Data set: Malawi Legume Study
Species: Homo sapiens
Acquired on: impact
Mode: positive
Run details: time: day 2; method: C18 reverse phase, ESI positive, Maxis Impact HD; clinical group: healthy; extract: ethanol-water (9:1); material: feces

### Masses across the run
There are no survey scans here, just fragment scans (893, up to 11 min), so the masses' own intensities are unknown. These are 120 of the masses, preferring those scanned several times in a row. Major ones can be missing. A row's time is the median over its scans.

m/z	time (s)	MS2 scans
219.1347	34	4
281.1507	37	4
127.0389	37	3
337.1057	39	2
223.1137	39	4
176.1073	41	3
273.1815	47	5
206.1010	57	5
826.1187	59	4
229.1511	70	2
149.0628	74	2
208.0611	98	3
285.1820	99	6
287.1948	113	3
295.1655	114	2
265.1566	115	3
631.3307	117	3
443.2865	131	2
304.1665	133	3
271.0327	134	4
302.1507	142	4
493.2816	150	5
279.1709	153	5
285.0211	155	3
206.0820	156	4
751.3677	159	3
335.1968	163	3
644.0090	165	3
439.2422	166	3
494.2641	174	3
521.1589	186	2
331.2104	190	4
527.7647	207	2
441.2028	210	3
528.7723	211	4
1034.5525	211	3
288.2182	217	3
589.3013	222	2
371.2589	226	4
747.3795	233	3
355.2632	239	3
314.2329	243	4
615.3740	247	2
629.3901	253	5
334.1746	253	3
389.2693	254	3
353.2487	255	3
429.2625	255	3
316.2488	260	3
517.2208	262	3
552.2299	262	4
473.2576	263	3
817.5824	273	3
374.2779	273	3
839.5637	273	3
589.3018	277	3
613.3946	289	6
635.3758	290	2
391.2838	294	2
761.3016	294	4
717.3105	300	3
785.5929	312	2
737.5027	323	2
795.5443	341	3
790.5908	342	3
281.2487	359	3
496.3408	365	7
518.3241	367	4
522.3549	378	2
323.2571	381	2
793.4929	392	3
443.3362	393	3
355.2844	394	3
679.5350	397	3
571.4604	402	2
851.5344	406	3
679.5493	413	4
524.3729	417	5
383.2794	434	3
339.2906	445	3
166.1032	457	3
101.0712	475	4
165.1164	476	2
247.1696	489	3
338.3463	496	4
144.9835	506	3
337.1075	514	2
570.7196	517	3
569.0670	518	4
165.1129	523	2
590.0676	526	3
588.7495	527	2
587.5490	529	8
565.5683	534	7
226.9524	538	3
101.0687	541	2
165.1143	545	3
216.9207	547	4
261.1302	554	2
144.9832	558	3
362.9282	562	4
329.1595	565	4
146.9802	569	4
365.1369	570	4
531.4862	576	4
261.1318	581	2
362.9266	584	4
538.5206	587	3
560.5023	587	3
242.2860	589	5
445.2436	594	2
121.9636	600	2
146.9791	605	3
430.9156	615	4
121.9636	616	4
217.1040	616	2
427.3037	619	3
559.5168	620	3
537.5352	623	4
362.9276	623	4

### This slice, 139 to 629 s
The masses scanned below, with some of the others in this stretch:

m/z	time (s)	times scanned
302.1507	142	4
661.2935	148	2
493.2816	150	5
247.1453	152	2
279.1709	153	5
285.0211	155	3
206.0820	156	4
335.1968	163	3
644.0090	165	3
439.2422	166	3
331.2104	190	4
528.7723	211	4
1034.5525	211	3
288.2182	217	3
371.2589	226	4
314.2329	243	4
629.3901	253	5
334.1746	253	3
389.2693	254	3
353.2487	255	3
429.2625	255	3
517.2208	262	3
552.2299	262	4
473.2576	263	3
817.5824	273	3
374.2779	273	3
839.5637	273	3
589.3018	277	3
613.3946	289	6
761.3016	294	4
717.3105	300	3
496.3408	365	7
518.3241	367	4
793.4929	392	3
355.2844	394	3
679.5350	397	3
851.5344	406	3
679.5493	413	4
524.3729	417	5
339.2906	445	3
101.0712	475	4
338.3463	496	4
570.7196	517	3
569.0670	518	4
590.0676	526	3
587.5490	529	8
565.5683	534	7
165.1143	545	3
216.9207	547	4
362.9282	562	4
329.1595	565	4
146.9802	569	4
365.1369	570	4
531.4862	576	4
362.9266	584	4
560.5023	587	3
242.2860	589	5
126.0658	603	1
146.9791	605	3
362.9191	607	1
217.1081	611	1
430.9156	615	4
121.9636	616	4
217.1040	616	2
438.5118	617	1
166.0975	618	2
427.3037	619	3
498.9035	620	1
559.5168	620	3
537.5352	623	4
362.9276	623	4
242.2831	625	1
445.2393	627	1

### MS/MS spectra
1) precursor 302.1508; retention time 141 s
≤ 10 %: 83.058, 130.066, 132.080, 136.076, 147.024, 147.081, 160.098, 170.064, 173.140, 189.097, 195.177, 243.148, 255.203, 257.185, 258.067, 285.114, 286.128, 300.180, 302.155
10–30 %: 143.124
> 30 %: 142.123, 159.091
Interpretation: Tentatively trp-pro, NC(Cc1c[nH]c2ccccc12)C(=O)N1CCCC1C(=O)O or a related isomer (C16H19N3O3, [M+H]+). This scan alone may not settle the call. Confidence 0.69.
Peaks:
- 130.066 C9H8N+
- 132.080 C9H10N+
- 136.076 C8H10NO+
- 142.123 C8H16NO+
- 159.091 C10H11N2+
Structure candidates for C16H19N3O3 [M+H]+, most likely first:
- trp-pro, NC(Cc1c[nH]c2ccccc12)C(=O)N1CCCC1C(=O)O (46%)
- NC(Cc1cc2ccccc2[nH]1)C(=O)N1CCCC1C(=O)O (5%)
- not listed (49%)

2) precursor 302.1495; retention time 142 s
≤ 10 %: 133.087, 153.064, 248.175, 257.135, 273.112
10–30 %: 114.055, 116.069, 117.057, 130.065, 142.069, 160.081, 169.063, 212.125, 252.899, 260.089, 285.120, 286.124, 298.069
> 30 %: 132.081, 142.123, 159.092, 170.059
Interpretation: [M+H]+ of C16H19N3O3; probably trp-pro, NC(Cc1c[nH]c2ccccc12)C(=O)N1CCCC1C(=O)O or a near isomer. Confidence 0.74.
Peaks:
- 114.055 C5H8NO2+
- 130.065 C9H8N+
- 132.081 C9H10N+
- 142.123 C8H16NO+
- 159.092 C10H11N2+
- 170.059 C11H8NO+
Structure candidates for C16H19N3O3 [M+H]+, most likely first:
- trp-pro, NC(Cc1c[nH]c2ccccc12)C(=O)N1CCCC1C(=O)O (45%)
- not listed (55%)

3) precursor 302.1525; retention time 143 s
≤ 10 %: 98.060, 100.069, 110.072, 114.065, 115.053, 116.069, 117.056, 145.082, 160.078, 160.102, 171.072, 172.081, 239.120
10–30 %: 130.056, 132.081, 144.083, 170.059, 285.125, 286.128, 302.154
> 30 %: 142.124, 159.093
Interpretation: [M+H]+ of C16H19N3O3; probably trp-pro, NC(Cc1c[nH]c2ccccc12)C(=O)N1CCCC1C(=O)O or a near isomer. Confidence 0.74.
Peaks:
- 98.060 C5H8NO+
- 110.072 C5H8N3+
- 114.065 C4H8N3O+
- 115.053 C9H7+
- 132.081 C9H10N+
- 159.093 C10H11N2+
- 170.059 C11H8NO+
- 239.120 C15H15N2O+ loss of CH5NO2
- 285.125 C16H17N2O3+ loss of NH3
Structure candidates for C16H19N3O3 [M+H]+, most likely first:
- trp-pro, NC(Cc1c[nH]c2ccccc12)C(=O)N1CCCC1C(=O)O (45%)
- not listed (55%)

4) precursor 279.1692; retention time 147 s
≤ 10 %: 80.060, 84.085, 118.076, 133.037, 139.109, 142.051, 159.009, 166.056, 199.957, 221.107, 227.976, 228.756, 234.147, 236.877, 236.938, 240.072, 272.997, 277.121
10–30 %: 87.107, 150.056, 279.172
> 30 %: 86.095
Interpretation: C15H23N2O3+; most likely C15H22N2O3 as [M+H]+. No structure assigned. This scan alone may not settle the call. Confidence 0.86.
Peaks:
- 86.095 C5H12N+
- 142.051 C6H8NO3+
- 150.056 C8H8NO2+
- 279.172 C15H23N2O3+ (precursor)

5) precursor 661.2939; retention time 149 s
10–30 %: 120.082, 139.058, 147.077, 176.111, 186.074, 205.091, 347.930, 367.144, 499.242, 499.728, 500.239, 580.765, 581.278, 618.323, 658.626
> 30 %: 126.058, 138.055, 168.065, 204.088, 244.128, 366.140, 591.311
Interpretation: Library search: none. Formula: undetermined. Mass differences fit C6H10O5 to 499.242. Fragments with one fitting formula: 120.082 C8H10N+.

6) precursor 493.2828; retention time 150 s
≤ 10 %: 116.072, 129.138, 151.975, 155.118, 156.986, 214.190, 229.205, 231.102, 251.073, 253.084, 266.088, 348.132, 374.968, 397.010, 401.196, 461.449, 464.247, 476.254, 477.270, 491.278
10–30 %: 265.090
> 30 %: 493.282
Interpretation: Tentatively O=C1C2c3cc(ccc3OC2c2ccc(O)cc2)C2CC(O)=NCCCN1CCCCNCCCN2 or a related isomer (C28H36N4O4, [M+H]+). This scan alone may not settle the call. Confidence 0.51.
Peaks:
- 116.072 C5H10NO2+
- 129.138 C7H17N2+
- 155.118 C8H15N2O+
- 214.190 C11H24N3O+
- 231.102 C14H15O3+
- 348.132 C20H18N3O3+
- 476.254 C28H34N3O4+ loss of NH3
Structure candidates for C28H36N4O4 [M+H]+, most likely first:
- O=C1C2c3cc(ccc3OC2c2ccc(O)cc2)C2CC(O)=NCCCN1CCCCNCCCN2 (34%)
- O=C1CC2NCCCNCCCCN(CCCN1)C(=O)C1c3c(cccc32)OC1c1ccc(O)cc1 (10%)
- O=C1CC2NCCCNCCCCN(CCCN1)C(=O)C=Cc1ccc(O)c(c1)Oc1ccc2cc1 (5%)
- not listed (51%)

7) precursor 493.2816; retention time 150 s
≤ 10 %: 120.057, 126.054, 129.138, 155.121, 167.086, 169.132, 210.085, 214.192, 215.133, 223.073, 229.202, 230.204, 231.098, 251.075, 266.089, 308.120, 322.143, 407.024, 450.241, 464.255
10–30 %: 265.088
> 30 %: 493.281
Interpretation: Tentatively O=C1C2c3cc(ccc3OC2c2ccc(O)cc2)C2CC(O)=NCCCN1CCCCNCCCN2 or a related isomer (C28H36N4O4, [M+H]+). This scan alone may not settle the call. Confidence 0.51.
Peaks:
- 126.054 C6H8NO2+
- 129.138 C7H17N2+
- 167.086 C13H11+
- 169.132 C9H17N2O+
- 214.192 C11H24N3O+
- 229.202 C11H25N4O+
- 322.143 C20H20NO3+
- 450.241 C26H32N3O4+ loss of C2H5N
- 464.255 C27H34N3O4+ loss of CH3N
- 493.281 C28H37N4O4+ (precursor)
Structure candidates for C28H36N4O4 [M+H]+, most likely first:
- O=C1C2c3cc(ccc3OC2c2ccc(O)cc2)C2CC(O)=NCCCN1CCCCNCCCN2 (34%)
- O=C1CC2NCCCNCCCCN(CCCN1)C(=O)C1c3c(cccc32)OC1c1ccc(O)cc1 (10%)
- O=C1CC2NCCCNCCCCN(CCCN1)C(=O)C=Cc1ccc(O)c(c1)Oc1ccc2cc1 (5%)
- not listed (51%)

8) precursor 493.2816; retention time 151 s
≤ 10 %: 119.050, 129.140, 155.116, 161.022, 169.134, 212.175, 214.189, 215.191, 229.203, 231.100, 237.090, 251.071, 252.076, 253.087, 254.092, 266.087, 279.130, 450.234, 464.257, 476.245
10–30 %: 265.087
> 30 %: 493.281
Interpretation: C28H37N4O4+; most likely C28H36N4O4 as [M+H]+. No structure assigned. Confidence 0.89.
Peaks:
- 119.050 C8H7O+
- 129.140 C7H17N2+
- 169.134 C9H17N2O+
- 212.175 C11H22N3O+
- 229.203 C11H25N4O+
- 237.090 C16H13O2+
- 251.071 C16H11O3+
- 253.087 C16H13O3+
- 254.092 C14H12N3O2+
- 265.087 C17H13O3+
- 464.257 C27H34N3O4+ loss of CH3N
- 493.281 C28H37N4O4+ (precursor)
Structure candidates for C28H36N4O4 [M+H]+, most likely first:
- O=C1C2c3cc(ccc3OC2c2ccc(O)cc2)C2CC(O)=NCCCN1CCCCNCCCN2 (27%)
- O=C1CC2NCCCNCCCCN(CCCN1)C(=O)C=Cc1ccc(O)c(c1)Oc1ccc2cc1 (15%)
- O=C1CC2NCCCNCCCCN(CCCN1)C(=O)C1c3c(cccc32)OC1c1ccc(O)cc1 (14%)
- not listed (44%)

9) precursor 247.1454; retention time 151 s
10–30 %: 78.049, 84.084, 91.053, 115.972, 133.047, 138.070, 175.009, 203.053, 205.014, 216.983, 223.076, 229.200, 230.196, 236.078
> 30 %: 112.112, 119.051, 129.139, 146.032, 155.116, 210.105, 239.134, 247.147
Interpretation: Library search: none. Formula: undetermined. Fragments with one fitting formula: 112.112 C7H14N+.

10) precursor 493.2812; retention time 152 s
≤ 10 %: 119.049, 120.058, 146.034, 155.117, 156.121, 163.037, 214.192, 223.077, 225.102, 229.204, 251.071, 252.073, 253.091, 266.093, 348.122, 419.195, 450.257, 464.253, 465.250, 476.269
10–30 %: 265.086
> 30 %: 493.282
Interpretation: C28H37N4O4+; most likely C28H36N4O4 as [M+H]+. No structure assigned. Confidence 0.89.
Peaks:
- 119.049 C8H7O+
- 146.034 C7H4N3O+
- 155.117 C8H15N2O+
- 214.192 C11H24N3O+
- 225.102 C14H13N2O+
- 251.071 C16H11O3+
- 265.086 C17H13O3+
- 266.093 C15H12N3O2+
- 348.122 C21H18NO4+
- 419.195 C25H27N2O4+ loss of C3H10N2
- 464.253 C27H34N3O4+ loss of CH3N
- 465.250 C26H33N4O4+ loss of C2H4
- 493.282 C28H37N4O4+ (precursor)
Structure candidates for C28H36N4O4 [M+H]+, most likely first:
- O=C1C2c3cc(ccc3OC2c2ccc(O)cc2)C2CC(O)=NCCCN1CCCCNCCCN2 (27%)
- O=C1CC2NCCCNCCCCN(CCCN1)C(=O)C=Cc1ccc(O)c(c1)Oc1ccc2cc1 (15%)
- O=C1CC2NCCCNCCCCN(CCCN1)C(=O)C1c3c(cccc32)OC1c1ccc(O)cc1 (14%)
- not listed (44%)

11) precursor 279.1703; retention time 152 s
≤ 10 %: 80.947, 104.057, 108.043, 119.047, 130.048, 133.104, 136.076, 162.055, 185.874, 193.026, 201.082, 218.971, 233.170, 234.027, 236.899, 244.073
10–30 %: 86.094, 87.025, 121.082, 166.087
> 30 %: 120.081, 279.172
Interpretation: C15H23N2O3+; most likely C15H22N2O3 as [M+H]+. No structure assigned. Confidence 0.98. Class: Carboxylic acids and derivatives.
Peaks:
- 120.081 C8H10N+
- 136.076 C8H10NO+
- 162.055 C9H8NO2+
- 166.087 C9H12NO2+
- 279.172 C15H23N2O3+ (precursor)
Structure candidates for C15H22N2O3 [M+H]+, most likely first:
- H-Leu-Phe-OH, CC(C)CC(N)C(=O)NC(Cc1ccccc1)C(=O)O (7%)
- H-Phe-Leu-OH, CC(C)CC(NC(=O)C(N)Cc1ccccc1)C(=O)O (4%)
- not listed (89%)

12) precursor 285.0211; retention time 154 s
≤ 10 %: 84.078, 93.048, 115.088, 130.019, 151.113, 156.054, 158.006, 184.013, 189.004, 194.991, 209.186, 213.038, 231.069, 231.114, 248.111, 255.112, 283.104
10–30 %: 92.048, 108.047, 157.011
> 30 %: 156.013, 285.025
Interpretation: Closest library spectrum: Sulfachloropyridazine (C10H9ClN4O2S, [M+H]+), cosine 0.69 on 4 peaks; too weak to name it. Formula: undetermined.

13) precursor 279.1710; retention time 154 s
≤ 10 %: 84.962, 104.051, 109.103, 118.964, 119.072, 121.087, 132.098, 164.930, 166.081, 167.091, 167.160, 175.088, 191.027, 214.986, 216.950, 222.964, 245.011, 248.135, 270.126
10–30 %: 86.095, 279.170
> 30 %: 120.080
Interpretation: Tentatively H-Leu-Phe-OH, CC(C)CC(N)C(=O)NC(Cc1ccccc1)C(=O)O or a related isomer (C15H22N2O3, [M+H]+). This scan alone may not settle the call. Confidence 0.54.
Peaks:
- 86.095 C5H12N+
- 120.080 C8H10N+
- 279.170 C15H23N2O3+ (precursor)
Structure candidates for C15H22N2O3 [M+H]+, most likely first:
- H-Leu-Phe-OH, CC(C)CC(N)C(=O)NC(Cc1ccccc1)C(=O)O (20%)
- not listed (80%)

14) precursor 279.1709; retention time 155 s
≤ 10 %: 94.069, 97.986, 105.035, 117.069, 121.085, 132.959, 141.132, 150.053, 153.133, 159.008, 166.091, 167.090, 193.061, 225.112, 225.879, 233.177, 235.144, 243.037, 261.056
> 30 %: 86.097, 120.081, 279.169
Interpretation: Tentatively H-Leu-Phe-OH, CC(C)CC(N)C(=O)NC(Cc1ccccc1)C(=O)O or a related isomer (C15H22N2O3, [M+H]+). Confidence 0.58.
Peaks:
- 86.097 C5H12N+
- 97.986 C3NO3+
- 117.069 C9H9+
- 120.081 C8H10N+
- 193.061 C9H9N2O3+ loss of C6H14
- 235.144 C13H19N2O2+ loss of C2H4O
- 279.169 C15H23N2O3+ (precursor)
Structure candidates for C15H22N2O3 [M+H]+, most likely first:
- H-Leu-Phe-OH, CC(C)CC(N)C(=O)NC(Cc1ccccc1)C(=O)O (23%)
- not listed (77%)

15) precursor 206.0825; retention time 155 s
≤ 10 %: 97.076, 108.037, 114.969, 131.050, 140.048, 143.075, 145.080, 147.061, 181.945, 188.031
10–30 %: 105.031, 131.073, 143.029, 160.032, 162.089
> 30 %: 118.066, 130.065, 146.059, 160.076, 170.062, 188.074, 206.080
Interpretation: [M+H]+ of C11H11NO3, probably Indolelactic acid, O=C(O)C(O)Cc1c[nH]c2ccccc12. Confidence 0.87.
Peaks:
- 118.066 C8H8N+ from *c1c[nH]c2ccccc12
- 130.065 C9H8N+ indolylmethyl (quinolinium)
- 131.050 C9H7O+ loss of C2H5NO2
- 146.059 C9H8NO+ loss of C2H4O2
- 160.076 C10H10NO+ loss of CH2O2
- 206.080 C11H12NO3+ (precursor)
Structure candidates for C11H11NO3 [M+H]+, most likely first:
- Indolelactic acid, O=C(O)C(O)Cc1c[nH]c2ccccc12 (87%)
- not listed (13%)

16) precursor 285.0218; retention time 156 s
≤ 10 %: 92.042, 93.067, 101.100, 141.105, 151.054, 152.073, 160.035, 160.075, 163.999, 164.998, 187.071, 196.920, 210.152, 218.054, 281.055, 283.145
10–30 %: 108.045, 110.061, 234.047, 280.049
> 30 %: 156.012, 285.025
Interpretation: Tentatively Sulfachloropyridazine, Nc1ccc(S(=O)(=O)Nc2ccc(Cl)nn2)cc1 (C10H9ClN4O2S, [M+H]+). Confidence 0.56.
Peaks:
- 108.045 C6H6NO+
- 110.061 C6H8NO+
- 156.012 C6H6NO2S+
Structure candidates for C10H9ClN4O2S [M+H]+, most likely first:
- Sulfachloropyridazine, Nc1ccc(S(=O)(=O)Nc2ccc(Cl)nn2)cc1 (56%)
- Sulfaclozine, Nc1ccc(S(=O)(=O)Nc2cncc(Cl)n2)cc1 (37%)
- not listed (7%)

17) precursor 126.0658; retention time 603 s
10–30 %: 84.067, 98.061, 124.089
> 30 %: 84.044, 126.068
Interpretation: Tentatively 2-amino-4-hydroxy-6-methylpyrimidine, Cc1cc(O)nc(N)n1 (C5H7N3O, [M+H]+). Confidence 0.60.
Peaks:
- 84.044 C4H6NO+ loss of CH2N2
- 126.068 C5H8N3O+ (precursor)
Structure candidates for C5H7N3O [M+H]+, most likely first:
- 2-amino-4-hydroxy-6-methylpyrimidine, Cc1cc(O)nc(N)n1 (60%)
- 1,2,3,6-tetrahydroimidazo[1,2-a]imidazol-5-one, O=C1CN=C2NCCN12 (3%)
- not listed (37%)

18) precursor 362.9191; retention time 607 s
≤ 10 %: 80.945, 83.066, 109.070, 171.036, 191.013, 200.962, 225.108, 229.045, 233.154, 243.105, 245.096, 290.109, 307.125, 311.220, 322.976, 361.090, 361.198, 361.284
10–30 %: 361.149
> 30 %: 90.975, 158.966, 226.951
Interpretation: Reads as inorganic or metal-containing ion. Confidence 0.80.

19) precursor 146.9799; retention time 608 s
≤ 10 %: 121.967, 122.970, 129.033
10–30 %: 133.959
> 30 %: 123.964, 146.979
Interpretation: Reads as inorganic or metal-containing ion. Confidence 0.80.

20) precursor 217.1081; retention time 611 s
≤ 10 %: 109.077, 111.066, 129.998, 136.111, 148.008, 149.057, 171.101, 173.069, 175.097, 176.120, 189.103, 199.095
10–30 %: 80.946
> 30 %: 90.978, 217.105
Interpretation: Reads as inorganic or metal-containing ion. This scan alone may not settle the call. Confidence 0.71.

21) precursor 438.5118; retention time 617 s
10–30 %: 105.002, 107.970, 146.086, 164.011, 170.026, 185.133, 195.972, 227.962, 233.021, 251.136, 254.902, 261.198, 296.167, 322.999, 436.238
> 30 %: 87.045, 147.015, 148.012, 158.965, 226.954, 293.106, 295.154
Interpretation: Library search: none. Formula: undetermined. Fragments with one fitting formula: 87.045 C4H7O2+.

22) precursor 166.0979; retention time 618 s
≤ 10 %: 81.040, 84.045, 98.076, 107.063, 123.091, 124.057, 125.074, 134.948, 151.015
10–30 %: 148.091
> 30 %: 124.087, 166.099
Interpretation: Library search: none. Ranked ion formulas (unconfirmed): C8H12N3O+ 0.70. Top candidate: [M+H]+ of C8H11N3O. If C8H12N3O+: assigned ions: 124.087 C6H10N3+, 123.091 C7H11N2+, 84.045 C4H6NO+. Mass differences fit C2H2O to 124.087.

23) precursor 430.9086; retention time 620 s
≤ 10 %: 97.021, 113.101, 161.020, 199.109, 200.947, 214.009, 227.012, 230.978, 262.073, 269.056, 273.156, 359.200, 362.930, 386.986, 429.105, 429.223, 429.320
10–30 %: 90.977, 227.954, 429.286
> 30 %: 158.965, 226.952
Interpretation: Reads as inorganic or metal-containing ion. Confidence 0.80.

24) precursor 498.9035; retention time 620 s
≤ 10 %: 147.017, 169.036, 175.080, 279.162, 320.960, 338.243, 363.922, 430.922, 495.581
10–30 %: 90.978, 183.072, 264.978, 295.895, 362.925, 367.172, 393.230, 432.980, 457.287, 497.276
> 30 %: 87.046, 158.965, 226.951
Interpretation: Reads as salt cluster ion. This scan alone may not settle the call. Confidence 0.54.

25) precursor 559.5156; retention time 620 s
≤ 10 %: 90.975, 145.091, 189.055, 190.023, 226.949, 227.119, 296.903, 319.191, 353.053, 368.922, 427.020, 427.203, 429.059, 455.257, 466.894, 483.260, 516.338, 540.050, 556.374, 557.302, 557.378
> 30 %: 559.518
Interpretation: Ion formula probably C34H68N2NaO2+. This ion alone may not settle the call.

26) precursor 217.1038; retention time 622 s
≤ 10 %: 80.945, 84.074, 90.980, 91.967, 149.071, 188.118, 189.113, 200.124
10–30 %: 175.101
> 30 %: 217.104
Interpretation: Reads as inorganic or metal-containing ion. This scan alone may not settle the call. Confidence 0.73.

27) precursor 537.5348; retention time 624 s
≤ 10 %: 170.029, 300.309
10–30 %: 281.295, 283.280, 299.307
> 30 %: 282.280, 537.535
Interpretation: Tentatively N-[2-(hexadecanoylamino)ethyl]hexadecanamide, CCCCCCCCCCCCCCCC(=O)NCCNC(=O)CCCCCCCCCCCCCCC or a related isomer (C34H68N2O2, [M+H]+). Confidence 0.68.
Peaks:
- 281.295 C18H37N2+
- 282.280 C18H36NO+
- 299.307 C18H39N2O+
- 537.535 C34H69N2O2+ (precursor)

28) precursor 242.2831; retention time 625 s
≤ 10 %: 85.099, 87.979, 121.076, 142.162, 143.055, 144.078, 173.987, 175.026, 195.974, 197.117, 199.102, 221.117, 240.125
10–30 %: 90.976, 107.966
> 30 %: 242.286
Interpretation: The ion is C16H36N+. This scan alone may not settle the call.

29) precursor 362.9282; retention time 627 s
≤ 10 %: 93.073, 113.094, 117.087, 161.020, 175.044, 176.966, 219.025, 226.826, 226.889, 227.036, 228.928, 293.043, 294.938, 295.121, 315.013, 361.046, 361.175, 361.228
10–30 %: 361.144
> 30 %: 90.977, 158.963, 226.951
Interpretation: Reads as salt cluster ion. Confidence 0.80.

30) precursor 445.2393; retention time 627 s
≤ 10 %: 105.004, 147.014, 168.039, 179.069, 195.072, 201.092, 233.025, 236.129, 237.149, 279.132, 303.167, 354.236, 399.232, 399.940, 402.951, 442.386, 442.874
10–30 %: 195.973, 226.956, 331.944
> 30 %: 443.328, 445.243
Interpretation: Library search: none. Formula: undetermined. Mass differences fit CH2O2 to 399.232. Fragments with one fitting formula: 168.039 C6H6N3O3+.

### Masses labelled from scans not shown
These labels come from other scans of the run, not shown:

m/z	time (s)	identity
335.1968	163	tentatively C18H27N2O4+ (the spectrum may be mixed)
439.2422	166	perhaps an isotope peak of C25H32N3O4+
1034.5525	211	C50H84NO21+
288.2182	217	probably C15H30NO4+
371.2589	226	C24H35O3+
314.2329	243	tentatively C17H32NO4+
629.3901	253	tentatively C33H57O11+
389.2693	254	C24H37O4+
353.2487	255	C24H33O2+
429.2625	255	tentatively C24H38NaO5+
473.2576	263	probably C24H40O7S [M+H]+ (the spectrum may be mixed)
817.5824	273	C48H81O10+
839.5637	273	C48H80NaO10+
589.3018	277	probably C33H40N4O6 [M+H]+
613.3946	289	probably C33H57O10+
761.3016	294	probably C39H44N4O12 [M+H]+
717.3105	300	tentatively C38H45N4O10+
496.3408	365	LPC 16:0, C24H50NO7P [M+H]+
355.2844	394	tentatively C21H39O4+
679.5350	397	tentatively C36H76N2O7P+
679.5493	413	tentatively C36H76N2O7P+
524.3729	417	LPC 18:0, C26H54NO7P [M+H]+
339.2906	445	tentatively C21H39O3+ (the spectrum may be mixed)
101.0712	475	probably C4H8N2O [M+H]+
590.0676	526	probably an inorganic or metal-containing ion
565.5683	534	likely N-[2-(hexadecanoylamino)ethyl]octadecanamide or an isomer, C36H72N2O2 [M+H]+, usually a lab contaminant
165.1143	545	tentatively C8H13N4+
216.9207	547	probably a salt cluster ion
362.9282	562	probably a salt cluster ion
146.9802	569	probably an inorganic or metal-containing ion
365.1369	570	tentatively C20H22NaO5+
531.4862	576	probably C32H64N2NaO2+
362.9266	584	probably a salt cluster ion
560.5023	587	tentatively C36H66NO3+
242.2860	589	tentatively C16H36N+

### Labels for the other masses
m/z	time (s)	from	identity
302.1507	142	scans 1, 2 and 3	likely trp-pro or an isomer, C16H19N3O3 [M+H]+
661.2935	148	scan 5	unassigned
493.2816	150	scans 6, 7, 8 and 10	tentatively O=C1C2c3cc(ccc3OC2c2ccc(O)cc2)C2CC(O)=NCCCN1CCCCNCCCN2 or an isomer, C28H36N4O4 [M+H]+
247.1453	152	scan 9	unassigned
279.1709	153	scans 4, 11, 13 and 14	tentatively H-Leu-Phe-OH or an isomer, C15H22N2O3 [M+H]+
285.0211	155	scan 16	tentatively Sulfachloropyridazine, C10H9ClN4O2S [M+H]+, often an added standard
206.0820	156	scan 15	likely Indolelactic acid, C11H11NO3 [M+H]+
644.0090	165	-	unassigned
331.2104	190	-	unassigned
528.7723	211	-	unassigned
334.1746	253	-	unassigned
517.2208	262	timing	probably [M+2Na-H]+ of the molecule that gives 473.2576 (C24H40O7S)
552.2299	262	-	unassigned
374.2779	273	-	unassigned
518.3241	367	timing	probably [M+Na]+ of the molecule that gives 496.3408 (LPC 16:0)
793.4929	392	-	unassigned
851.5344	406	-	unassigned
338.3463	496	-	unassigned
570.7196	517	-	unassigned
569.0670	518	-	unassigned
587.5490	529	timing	probably [M+Na]+ of the molecule that gives 565.5683 (likely N-[2-(hexadecanoylamino)ethyl]octadecanamide or an isomer), usually a lab contaminant
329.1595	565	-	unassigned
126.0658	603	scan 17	tentatively 2-amino-4-hydroxy-6-methylpyrimidine, C5H7N3O [M+H]+
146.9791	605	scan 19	probably an inorganic or metal-containing ion
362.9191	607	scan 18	probably an inorganic or metal-containing ion
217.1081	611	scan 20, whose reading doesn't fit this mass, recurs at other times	unassigned (perhaps background, or a peak's tail)
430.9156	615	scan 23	probably an inorganic or metal-containing ion
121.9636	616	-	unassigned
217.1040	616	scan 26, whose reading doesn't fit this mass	unassigned
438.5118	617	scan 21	unassigned
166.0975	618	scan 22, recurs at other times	unassigned (perhaps background, or a peak's tail)
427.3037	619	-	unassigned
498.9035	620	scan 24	probably a salt cluster ion
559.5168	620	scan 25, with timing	probably [M+Na]+ of the molecule that gives 537.5352 (tentatively N-[2-(hexadecanoylamino)ethyl]hexadecanamide or an isomer), usually a lab contaminant
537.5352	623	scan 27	tentatively N-[2-(hexadecanoylamino)ethyl]hexadecanamide or an isomer, C34H68N2O2 [M+H]+, usually a lab contaminant
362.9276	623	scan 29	probably a salt cluster ion
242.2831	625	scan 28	probably C16H36N+
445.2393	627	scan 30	unassigned

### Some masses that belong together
- At 263 s, 2 masses probably come from one molecule, C24H40O7S: 473.2576 [M+H]+ and 517.2208 [M+2Na-H]+.
- At 365 s, 2 masses probably come from one molecule, LPC 16:0 (C24H50NO7P): 496.3408 [M+H]+ and 518.3241 [M+Na]+.
- At 534 s, 2 masses probably come from one molecule, likely N-[2-(hexadecanoylamino)ethyl]octadecanamide or an isomer (C36H72N2O2), usually a lab contaminant: 565.5683 [M+H]+ and 587.5490 [M+Na]+.
- At 623 s, 2 masses probably come from one molecule, tentatively N-[2-(hexadecanoylamino)ethyl]hexadecanamide or an isomer (C34H68N2O2), usually a lab contaminant: 537.5352 [M+H]+ and 559.5168 [M+Na]+.